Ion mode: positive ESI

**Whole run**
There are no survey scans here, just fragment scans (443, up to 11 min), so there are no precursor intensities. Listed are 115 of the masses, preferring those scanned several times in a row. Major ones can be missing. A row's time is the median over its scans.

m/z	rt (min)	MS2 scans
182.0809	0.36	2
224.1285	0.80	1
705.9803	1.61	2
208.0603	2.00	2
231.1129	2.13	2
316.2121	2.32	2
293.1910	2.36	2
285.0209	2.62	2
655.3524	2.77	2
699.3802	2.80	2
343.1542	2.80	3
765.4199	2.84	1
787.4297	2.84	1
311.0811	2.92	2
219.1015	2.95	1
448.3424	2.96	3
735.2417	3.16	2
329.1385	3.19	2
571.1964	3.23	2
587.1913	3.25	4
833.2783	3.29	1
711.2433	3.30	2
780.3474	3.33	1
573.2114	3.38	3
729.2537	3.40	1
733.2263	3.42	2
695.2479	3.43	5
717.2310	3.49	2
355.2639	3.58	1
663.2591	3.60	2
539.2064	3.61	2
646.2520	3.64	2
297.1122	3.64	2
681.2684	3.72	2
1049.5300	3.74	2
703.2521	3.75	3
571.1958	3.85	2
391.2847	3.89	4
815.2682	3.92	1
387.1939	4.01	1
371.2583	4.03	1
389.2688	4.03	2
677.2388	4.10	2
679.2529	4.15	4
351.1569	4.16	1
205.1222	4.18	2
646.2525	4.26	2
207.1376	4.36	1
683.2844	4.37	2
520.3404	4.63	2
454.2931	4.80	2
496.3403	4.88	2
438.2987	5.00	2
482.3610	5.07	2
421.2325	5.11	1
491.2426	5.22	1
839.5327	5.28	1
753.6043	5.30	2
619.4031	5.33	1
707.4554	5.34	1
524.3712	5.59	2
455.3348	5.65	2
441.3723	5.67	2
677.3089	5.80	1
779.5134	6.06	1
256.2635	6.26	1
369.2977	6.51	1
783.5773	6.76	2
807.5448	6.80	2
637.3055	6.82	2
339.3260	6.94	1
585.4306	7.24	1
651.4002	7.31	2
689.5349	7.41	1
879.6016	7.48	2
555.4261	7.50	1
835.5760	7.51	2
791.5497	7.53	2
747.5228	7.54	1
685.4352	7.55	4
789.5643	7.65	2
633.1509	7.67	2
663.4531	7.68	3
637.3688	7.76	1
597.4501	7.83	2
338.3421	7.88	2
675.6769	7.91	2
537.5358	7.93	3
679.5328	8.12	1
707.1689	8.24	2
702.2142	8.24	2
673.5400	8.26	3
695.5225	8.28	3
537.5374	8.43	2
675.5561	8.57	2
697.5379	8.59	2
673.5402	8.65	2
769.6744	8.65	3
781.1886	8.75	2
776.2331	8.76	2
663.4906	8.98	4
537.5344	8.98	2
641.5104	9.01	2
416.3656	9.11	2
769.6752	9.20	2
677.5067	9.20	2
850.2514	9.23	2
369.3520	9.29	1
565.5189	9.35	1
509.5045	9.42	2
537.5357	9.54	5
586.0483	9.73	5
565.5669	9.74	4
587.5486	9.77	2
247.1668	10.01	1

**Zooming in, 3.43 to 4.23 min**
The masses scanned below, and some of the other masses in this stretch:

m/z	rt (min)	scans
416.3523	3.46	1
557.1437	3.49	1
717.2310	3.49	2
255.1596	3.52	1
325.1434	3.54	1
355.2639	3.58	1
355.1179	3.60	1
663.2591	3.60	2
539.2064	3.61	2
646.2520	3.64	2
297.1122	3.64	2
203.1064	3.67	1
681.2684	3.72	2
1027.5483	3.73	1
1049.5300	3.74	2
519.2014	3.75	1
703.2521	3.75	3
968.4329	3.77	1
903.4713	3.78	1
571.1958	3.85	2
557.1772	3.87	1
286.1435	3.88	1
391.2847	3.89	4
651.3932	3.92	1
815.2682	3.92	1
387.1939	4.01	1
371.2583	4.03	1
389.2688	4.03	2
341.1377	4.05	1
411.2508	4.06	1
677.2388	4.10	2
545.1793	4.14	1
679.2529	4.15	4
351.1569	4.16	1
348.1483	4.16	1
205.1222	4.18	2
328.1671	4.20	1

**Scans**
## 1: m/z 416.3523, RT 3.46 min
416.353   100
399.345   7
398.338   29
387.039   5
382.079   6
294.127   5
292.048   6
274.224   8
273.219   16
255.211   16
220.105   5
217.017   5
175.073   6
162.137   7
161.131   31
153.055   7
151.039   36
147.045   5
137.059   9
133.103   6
The ion is C27H46NO2+.

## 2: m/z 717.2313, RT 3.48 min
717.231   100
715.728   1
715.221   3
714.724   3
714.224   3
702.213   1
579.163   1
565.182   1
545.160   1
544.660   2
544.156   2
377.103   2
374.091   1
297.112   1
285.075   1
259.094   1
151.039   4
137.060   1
The ion is C40H38NaO11+. This ion alone may not settle the call.

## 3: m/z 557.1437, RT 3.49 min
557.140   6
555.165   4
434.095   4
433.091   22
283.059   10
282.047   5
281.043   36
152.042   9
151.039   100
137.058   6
Ion C31H25O10+, likely [M+H]+ of C31H24O10; structure open.
Annotated peaks: m/z 557.140 C31H25O10+ precursor | m/z 433.091 C24H17O8+ | m/z 281.043 C16H9O5+ | m/z 151.039 C8H7O3+

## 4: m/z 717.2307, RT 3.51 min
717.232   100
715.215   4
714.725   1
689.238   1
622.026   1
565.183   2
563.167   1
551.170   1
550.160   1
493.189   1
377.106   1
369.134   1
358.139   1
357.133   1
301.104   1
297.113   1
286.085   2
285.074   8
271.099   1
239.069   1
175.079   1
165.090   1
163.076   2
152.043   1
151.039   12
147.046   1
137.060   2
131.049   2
The ion is C40H38NaO11+. This ion alone may not settle the call.
Annotated peaks: m/z 717.232 C40H38NaO11+ precursor | m/z 565.183 C32H30NaO8+ | m/z 563.167 C32H28NaO8+ | m/z 551.170 C33H27O8+ | m/z 377.106 C15H21O11+ | m/z 369.134 C21H21O6+ | m/z 357.133 C20H21O6+ | m/z 301.104 C15H18NaO5+ | m/z 297.113 C18H17O4+ | m/z 151.039 C8H7O3+ | m/z 137.060 C8H9O2+ | m/z 131.049 C9H7O+

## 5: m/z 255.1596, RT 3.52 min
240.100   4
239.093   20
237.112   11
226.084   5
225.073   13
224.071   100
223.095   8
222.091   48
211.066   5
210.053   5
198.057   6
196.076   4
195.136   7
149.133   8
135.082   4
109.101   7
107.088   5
The ion is C14H23O4+. This scan alone may not settle the call. Some main peaks are unassigned, so the spectrum may be mixed.

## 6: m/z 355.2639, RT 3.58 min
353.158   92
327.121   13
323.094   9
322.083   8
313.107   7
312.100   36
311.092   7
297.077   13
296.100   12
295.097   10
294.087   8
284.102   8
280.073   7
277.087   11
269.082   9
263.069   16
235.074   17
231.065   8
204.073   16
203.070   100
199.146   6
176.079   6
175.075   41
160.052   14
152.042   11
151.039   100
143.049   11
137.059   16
Ion formula probably C24H35O2+. This scan alone may not settle the call. Some main peaks are unassigned, so the spectrum may be mixed.

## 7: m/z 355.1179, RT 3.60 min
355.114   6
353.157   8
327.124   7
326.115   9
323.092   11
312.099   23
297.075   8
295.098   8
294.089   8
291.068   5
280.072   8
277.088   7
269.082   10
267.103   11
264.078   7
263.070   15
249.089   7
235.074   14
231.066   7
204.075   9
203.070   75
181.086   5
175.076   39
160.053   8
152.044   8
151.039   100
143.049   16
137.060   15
Ion C20H19O6+, likely [M+H]+ of C20H18O6; structure open.
Annotated peaks: m/z 355.114 C20H19O6+ precursor | m/z 323.092 C19H15O5+ | m/z 312.099 C18H16O5+• | m/z 297.075 C17H13O5+ | m/z 263.070 C17H11O3+ | m/z 235.074 C16H11O2+ | m/z 231.066 C13H11O4+ | m/z 203.070 C12H11O3+ | m/z 181.086 C10H13O3+ | m/z 175.076 C11H11O2+ | m/z 151.039 C8H7O3+ | m/z 143.049 C10H7O+ | m/z 137.060 C8H9O2+
Structure candidates for C20H18O6 [M+H]+, most likely first: 19% Preussidone, COc1cc(C2=CC(=O)C(C)(c3ccc(O)c(OC)c3)C2=O)ccc1O | 8% COc1cc(C2Oc3c(OC)cc(C=CC=O)cc3C2C=O)ccc1O | 5% COc1cc(C=C(C=O)C(C=O)=Cc2ccc(O)c(OC)c2)ccc1O | 3% COc1cc(-c2oc(-c3ccc(O)c(OC)c3)c(C=O)c2C)ccc1O (in silico) | 65% not listed

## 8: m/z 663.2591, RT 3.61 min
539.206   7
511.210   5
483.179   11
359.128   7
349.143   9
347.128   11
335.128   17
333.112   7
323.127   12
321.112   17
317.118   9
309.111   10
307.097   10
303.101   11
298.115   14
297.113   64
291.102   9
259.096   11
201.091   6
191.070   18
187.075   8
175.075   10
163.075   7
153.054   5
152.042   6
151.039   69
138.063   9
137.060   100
Ion formula probably C40H39O9+.
Annotated peaks: m/z 539.206 C33H31O7+ | m/z 511.210 C32H31O6+ | m/z 483.179 C30H27O6+ | m/z 359.128 C23H19O4+ | m/z 349.143 C22H21O4+ | m/z 347.128 C22H19O4+ | m/z 335.128 C21H19O4+ | m/z 333.112 C21H17O4+ | m/z 323.127 C20H19O4+ | m/z 321.112 C20H17O4+ | m/z 317.118 C21H17O3+ | m/z 309.111 C19H17O4+ | m/z 303.101 C20H15O3+ | m/z 297.113 C18H17O4+ | m/z 291.102 C19H15O3+ | m/z 259.096 C15H15O4+ | m/z 201.091 C13H13O2+ | m/z 191.070 C11H11O3+ | m/z 187.075 C12H11O2+ | m/z 175.075 C11H11O2+ | m/z 163.075 C10H11O2+ | m/z 153.054 C8H9O3+ | m/z 151.039 C8H7O3+ | m/z 137.060 C8H9O2+

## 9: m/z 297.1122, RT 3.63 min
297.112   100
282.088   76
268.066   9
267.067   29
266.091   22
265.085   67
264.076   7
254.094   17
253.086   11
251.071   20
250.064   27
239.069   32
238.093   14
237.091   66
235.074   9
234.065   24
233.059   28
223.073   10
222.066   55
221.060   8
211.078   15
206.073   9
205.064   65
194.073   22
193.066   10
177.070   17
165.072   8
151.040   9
Ion C18H17O4+, likely [M+H]+ of C18H16O4; structure open.
Annotated peaks: m/z 297.112 C18H17O4+ precursor | m/z 282.088 C17H14O4+• | m/z 254.094 C16H14O3+• | m/z 253.086 C16H13O3+ | m/z 251.071 C16H11O3+ | m/z 237.091 C16H13O2+ | m/z 235.074 C16H11O2+ | m/z 233.059 C16H9O2+ | m/z 221.060 C15H9O2+ | m/z 206.073 C15H10O+• | m/z 205.064 C15H9O+ | m/z 194.073 C14H10O+• | m/z 177.070 C14H9+
Structure candidates for C18H16O4 [M+H]+, most likely first: 37% 5-(4-hydroxy-3-methoxyphenyl)-3-methoxynaphthalen-2-ol, COc1cc(-c2cccc3cc(O)c(OC)cc23)ccc1O | 11% Dehydroxymethylailanthoidol, C=Cc1cc(OC)c2oc(-c3ccc(O)c(OC)c3)cc2c1 | 9% 8-(4-hydroxy-3-methoxyphenyl)-3-methoxynaphthalen-2-ol, COc1cc(-c2cccc3cc(OC)c(O)cc23)ccc1O | 5% COc1ccc(C=Cc2cc(OC)c3ccoc3c2)cc1O | 5% COc1ccc(C=Cc2cc(OC)c3occc3c2)cc1O | 33% not listed

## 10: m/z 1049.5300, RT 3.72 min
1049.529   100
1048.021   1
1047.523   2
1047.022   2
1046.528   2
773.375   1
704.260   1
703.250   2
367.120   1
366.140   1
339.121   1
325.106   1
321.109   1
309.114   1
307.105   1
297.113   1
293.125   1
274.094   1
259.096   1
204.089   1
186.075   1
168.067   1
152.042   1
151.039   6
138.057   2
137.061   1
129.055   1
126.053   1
The ion is C52H82NaO20+. This ion alone may not settle the call.

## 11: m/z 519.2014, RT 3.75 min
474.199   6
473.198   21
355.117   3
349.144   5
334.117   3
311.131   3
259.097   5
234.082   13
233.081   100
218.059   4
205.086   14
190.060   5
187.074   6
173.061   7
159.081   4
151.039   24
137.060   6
Ion formula probably C30H31O8+.
Annotated peaks: m/z 349.144 C22H21O4+ | m/z 259.097 C15H15O4+ | m/z 233.081 C13H13O4+ | m/z 205.086 C12H13O3+ | m/z 159.081 C11H11O+ | m/z 151.039 C8H7O3+ | m/z 137.060 C8H9O2+

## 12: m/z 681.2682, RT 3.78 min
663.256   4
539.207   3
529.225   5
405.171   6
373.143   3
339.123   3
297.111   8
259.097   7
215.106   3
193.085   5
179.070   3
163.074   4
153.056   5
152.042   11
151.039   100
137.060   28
[M+H]+ of C40H40O10; best candidate, uncertain: Ramonanin B, (rel)-, C=C1C(c2ccc(O)c(OC)c2)OC(c2ccc(O)c(OC)c2)C12CCC1=C(C2)C(c2ccc(O)c(OC)c2)OC1c1ccc(O)c(OC)c1.
Annotated peaks: m/z 193.085 C11H13O3+ | m/z 151.039 C8H7O3+ | m/z 137.060 C8H9O2+
Structure candidates for C40H40O10 [M+H]+, most likely first: 68% Ramonanin B, (rel)-, C=C1C(c2ccc(O)c(OC)c2)OC(c2ccc(O)c(OC)c2)C12CCC1=C(C2)C(c2ccc(O)c(OC)c2)OC1c1ccc(O)c(OC)c1 | 32% not listed

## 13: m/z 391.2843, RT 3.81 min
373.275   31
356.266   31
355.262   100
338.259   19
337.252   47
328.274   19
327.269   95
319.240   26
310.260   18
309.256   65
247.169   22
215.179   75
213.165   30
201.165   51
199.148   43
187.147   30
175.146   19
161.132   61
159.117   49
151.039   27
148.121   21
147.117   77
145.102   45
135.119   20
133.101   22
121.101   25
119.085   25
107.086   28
The ion is C24H39O4+.

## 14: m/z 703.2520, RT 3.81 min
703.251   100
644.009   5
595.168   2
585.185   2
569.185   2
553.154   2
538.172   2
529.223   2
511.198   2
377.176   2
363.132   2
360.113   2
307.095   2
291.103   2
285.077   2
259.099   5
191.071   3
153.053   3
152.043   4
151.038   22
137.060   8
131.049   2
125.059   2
Appears at about the same time as scan 12, and the two masses fit one molecule, C40H40O10, as [M+H]+ there and [M+Na]+ here. The ion is then C40H40NaO10+.
Annotated peaks: m/z 703.251 C40H40NaO10+ precursor | m/z 377.176 C24H25O4+ | m/z 307.095 C17H16NaO4+ | m/z 153.053 C6H10NaO3+ | m/z 151.038 C8H7O3+ | m/z 137.060 C8H9O2+ | m/z 131.049 C9H7O+ | m/z 125.059 C7H9O2+
Structure candidates for C40H40O10 [M+Na]+, most likely first: 27% Ramonanin B, (rel)-, C=C1C(c2ccc(O)c(OC)c2)OC(c2ccc(O)c(OC)c2)C12CCC1=C(C2)C(c2ccc(O)c(OC)c2)OC1c1ccc(O)c(OC)c1 | 3% C=C1C(c2ccc(O)c(OC)c2)OC(c2ccc(O)c(OC)c2)C12CCC1=C(C2)C(c2ccc(O)c(CO)c2)OC1c1ccc(O)c(CO)c1 | 70% not listed

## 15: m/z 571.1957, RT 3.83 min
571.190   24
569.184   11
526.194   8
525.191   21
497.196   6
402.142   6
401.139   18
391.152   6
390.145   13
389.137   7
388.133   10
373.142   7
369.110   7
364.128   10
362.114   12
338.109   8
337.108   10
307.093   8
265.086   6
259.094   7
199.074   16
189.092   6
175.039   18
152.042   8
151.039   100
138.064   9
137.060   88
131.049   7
By mass alone: 151.039 C8H7O3+, 137.060 C8H9O2+. Formula: undetermined. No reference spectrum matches.

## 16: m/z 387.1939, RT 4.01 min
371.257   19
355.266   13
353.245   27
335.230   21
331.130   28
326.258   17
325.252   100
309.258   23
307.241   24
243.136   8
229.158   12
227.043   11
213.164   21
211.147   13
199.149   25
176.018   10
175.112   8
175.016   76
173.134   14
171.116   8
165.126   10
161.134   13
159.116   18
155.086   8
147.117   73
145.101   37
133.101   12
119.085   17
By mass alone: 171.116 C13H15+, 159.116 C12H15+, 147.117 C11H15+, 145.101 C11H13+, 133.101 C10H13+. Formula: undetermined. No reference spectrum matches.

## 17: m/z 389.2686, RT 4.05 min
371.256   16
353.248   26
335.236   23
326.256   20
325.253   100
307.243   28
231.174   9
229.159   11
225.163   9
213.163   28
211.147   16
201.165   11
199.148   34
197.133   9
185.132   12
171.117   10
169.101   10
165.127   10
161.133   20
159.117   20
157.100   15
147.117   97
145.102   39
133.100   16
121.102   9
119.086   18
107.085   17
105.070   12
[M+H]+ of C24H36O4; best candidate, uncertain: 3,12-Diketocholanic acid, CC(CCC(=O)O)C1CCC2C3CCC4CC(=O)CCC4(C)C3CC(=O)C12C. Class: Steroids and steroid derivatives.
Annotated peaks: m/z 353.248 C24H33O2+ | m/z 335.236 C24H31O+ | m/z 325.253 C23H33O+ | m/z 231.174 C16H23O+ | m/z 229.159 C16H21O+ | m/z 225.163 C17H21+ | m/z 213.163 C16H21+ | m/z 211.147 C16H19+ | m/z 201.165 C15H21+ | m/z 199.148 C15H19+ | m/z 185.132 C14H17+ | m/z 171.117 C13H15+ | m/z 169.101 C13H13+ | m/z 165.127 C11H17O+ | m/z 161.133 C12H17+ | m/z 159.117 C12H15+ | m/z 147.117 C11H15+ | m/z 145.102 C11H13+ | m/z 133.100 C10H13+ | m/z 121.102 C9H13+ | m/z 119.086 C9H11+ | m/z 107.085 C8H11+ | m/z 105.070 C8H9+
Structure candidates for C24H36O4 [M+H]+, most likely first: 69% 3,12-Diketocholanic acid, CC(CCC(=O)O)C1CCC2C3CCC4CC(=O)CCC4(C)C3CC(=O)C12C | 3% 7,12-Dioxo-5beta-cholan-24-oic acid, CC(CCC(=O)O)C1CCC2C3C(=O)CC4CCCCC4(C)C3CC(=O)C12C | 28% not listed

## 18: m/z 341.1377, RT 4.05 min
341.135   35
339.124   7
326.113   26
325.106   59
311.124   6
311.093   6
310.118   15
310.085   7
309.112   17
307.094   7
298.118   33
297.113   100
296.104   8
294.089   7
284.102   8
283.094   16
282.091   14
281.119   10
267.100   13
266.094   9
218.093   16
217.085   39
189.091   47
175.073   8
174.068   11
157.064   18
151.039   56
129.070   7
[M+H]+ of C20H20O5; best candidate, uncertain: alpha-guaiaconic acid, COc1cc(-c2oc(-c3ccc(O)c(OC)c3)c(C)c2C)ccc1O.
Annotated peaks: m/z 341.135 C20H21O5+ precursor | m/z 325.106 C19H17O5+ | m/z 309.112 C19H17O4+ | m/z 297.113 C18H17O4+ | m/z 218.093 C13H14O3+• | m/z 217.085 C13H13O3+ | m/z 189.091 C12H13O2+ | m/z 174.068 C11H10O2+• | m/z 157.064 C11H9O+ | m/z 151.039 C8H7O3+ | m/z 129.070 C10H9+
Structure candidates for C20H20O5 [M+H]+, most likely first: 65% alpha-guaiaconic acid, COc1cc(-c2oc(-c3ccc(O)c(OC)c3)c(C)c2C)ccc1O | 8% COc1ccc(-c2oc(-c3ccc(OC)c(O)c3)c(C)c2C)cc1O | 6% COC=Cc1cc(OC)c2oc(-c3ccc(O)c(OC)c3)c(C)c2c1 | 4% COc1cc(-c2oc(C)c(-c3ccc(O)c(OC)c3)c2C)ccc1O | 17% not listed

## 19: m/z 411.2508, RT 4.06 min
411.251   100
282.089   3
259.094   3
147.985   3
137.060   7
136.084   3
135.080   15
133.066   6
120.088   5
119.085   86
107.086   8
Elutes with scan 17, and the two masses fit one molecule, C24H36O4, as [M+H]+ there and [M+Na]+ here. That would make the ion C24H36NaO4+.
Annotated peaks: m/z 411.251 C24H36NaO4+ precursor | m/z 137.060 C8H9O2+ | m/z 135.080 C9H11O+ | m/z 133.066 C9H9O+ | m/z 119.085 C9H11+ | m/z 107.086 C8H11+

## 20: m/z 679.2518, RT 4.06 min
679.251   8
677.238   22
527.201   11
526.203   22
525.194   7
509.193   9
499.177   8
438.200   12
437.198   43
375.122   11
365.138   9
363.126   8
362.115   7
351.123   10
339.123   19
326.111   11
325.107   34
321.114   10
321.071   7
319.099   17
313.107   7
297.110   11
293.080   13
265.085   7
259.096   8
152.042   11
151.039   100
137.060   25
By mass alone: 151.039 C8H7O3+, 137.060 C8H9O2+. Formula: undetermined. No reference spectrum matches.

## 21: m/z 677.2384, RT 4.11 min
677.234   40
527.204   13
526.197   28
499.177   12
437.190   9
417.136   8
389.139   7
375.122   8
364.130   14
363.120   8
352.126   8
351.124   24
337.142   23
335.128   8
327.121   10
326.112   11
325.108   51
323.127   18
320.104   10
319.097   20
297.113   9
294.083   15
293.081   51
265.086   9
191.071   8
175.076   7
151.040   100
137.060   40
By mass alone: 137.060 C8H9O2+. Formula: undetermined. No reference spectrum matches.

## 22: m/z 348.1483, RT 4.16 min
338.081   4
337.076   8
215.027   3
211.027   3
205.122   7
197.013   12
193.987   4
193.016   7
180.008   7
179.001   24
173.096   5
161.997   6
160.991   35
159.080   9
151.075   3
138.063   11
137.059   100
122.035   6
Likely calcium adduct ion: CaC17H26NO4+.

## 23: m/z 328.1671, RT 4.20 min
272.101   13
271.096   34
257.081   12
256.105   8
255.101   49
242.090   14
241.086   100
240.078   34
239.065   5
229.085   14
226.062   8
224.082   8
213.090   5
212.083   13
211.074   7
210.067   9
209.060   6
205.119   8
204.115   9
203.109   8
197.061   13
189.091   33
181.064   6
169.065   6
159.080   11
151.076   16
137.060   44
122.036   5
Likely calcium adduct ion: CaC14H28N2O4+.

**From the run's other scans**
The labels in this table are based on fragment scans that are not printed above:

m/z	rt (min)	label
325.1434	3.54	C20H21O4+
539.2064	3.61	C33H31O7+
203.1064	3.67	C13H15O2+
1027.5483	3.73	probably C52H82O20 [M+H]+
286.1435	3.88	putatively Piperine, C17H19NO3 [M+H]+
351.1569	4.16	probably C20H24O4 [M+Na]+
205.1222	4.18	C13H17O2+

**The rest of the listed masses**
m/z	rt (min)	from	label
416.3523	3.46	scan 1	probably C27H46NO2+
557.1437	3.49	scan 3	probably C31H24O10 [M+H]+
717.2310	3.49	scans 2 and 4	probably C40H38NaO11+
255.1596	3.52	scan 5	probably C14H23O4+ (the spectrum may be mixed)
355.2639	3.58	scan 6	tentatively C24H35O2+ (the spectrum may be mixed)
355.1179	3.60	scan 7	probably C20H18O6 [M+H]+
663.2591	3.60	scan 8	tentatively C40H39O9+
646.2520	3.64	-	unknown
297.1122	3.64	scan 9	probably C18H16O4 [M+H]+
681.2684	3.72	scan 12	tentatively Ramonanin B, (rel)-, C40H40O10 [M+H]+
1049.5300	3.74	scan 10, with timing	probably [M+Na]+ of the molecule that gives 1027.5483 (C52H82O20)
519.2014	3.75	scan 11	tentatively C30H31O8+
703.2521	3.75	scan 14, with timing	probably [M+Na]+ of the molecule that gives 681.2684 (tentatively Ramonanin B, (rel)-)
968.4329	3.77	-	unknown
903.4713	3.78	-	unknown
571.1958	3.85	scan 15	unknown
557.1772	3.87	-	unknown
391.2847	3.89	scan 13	probably C24H39O4+
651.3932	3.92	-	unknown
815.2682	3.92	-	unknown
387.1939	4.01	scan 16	unknown
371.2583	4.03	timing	probably [M+H-H2O]+ of the molecule that gives 389.2688 (tentatively 3,12-Diketocholanic acid)
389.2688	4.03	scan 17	tentatively 3,12-Diketocholanic acid, C24H36O4 [M+H]+
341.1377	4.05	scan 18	tentatively alpha-guaiaconic acid, C20H20O5 [M+H]+
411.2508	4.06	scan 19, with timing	probably [M+Na]+ of the molecule that gives 389.2688 (tentatively 3,12-Diketocholanic acid)
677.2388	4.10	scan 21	unknown
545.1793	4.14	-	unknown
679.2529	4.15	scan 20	unknown
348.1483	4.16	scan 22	probably a calcium adduct ion
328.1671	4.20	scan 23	probably a calcium adduct ion

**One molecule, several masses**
- At 3.72 min, 2 masses probably come from one molecule, tentatively Ramonanin B, (rel)- (C40H40O10): 681.2684 [M+H]+ and 703.2521 [M+Na]+.
- At 3.73 min, 2 masses probably come from one molecule, C52H82O20: 1027.5483 [M+H]+ and 1049.5300 [M+Na]+.
- At 4.03 min, 3 masses probably come from one molecule, tentatively 3,12-Diketocholanic acid (C24H36O4): 389.2688 [M+H]+, 411.2508 [M+Na]+ and 371.2583 [M+H-H2O]+.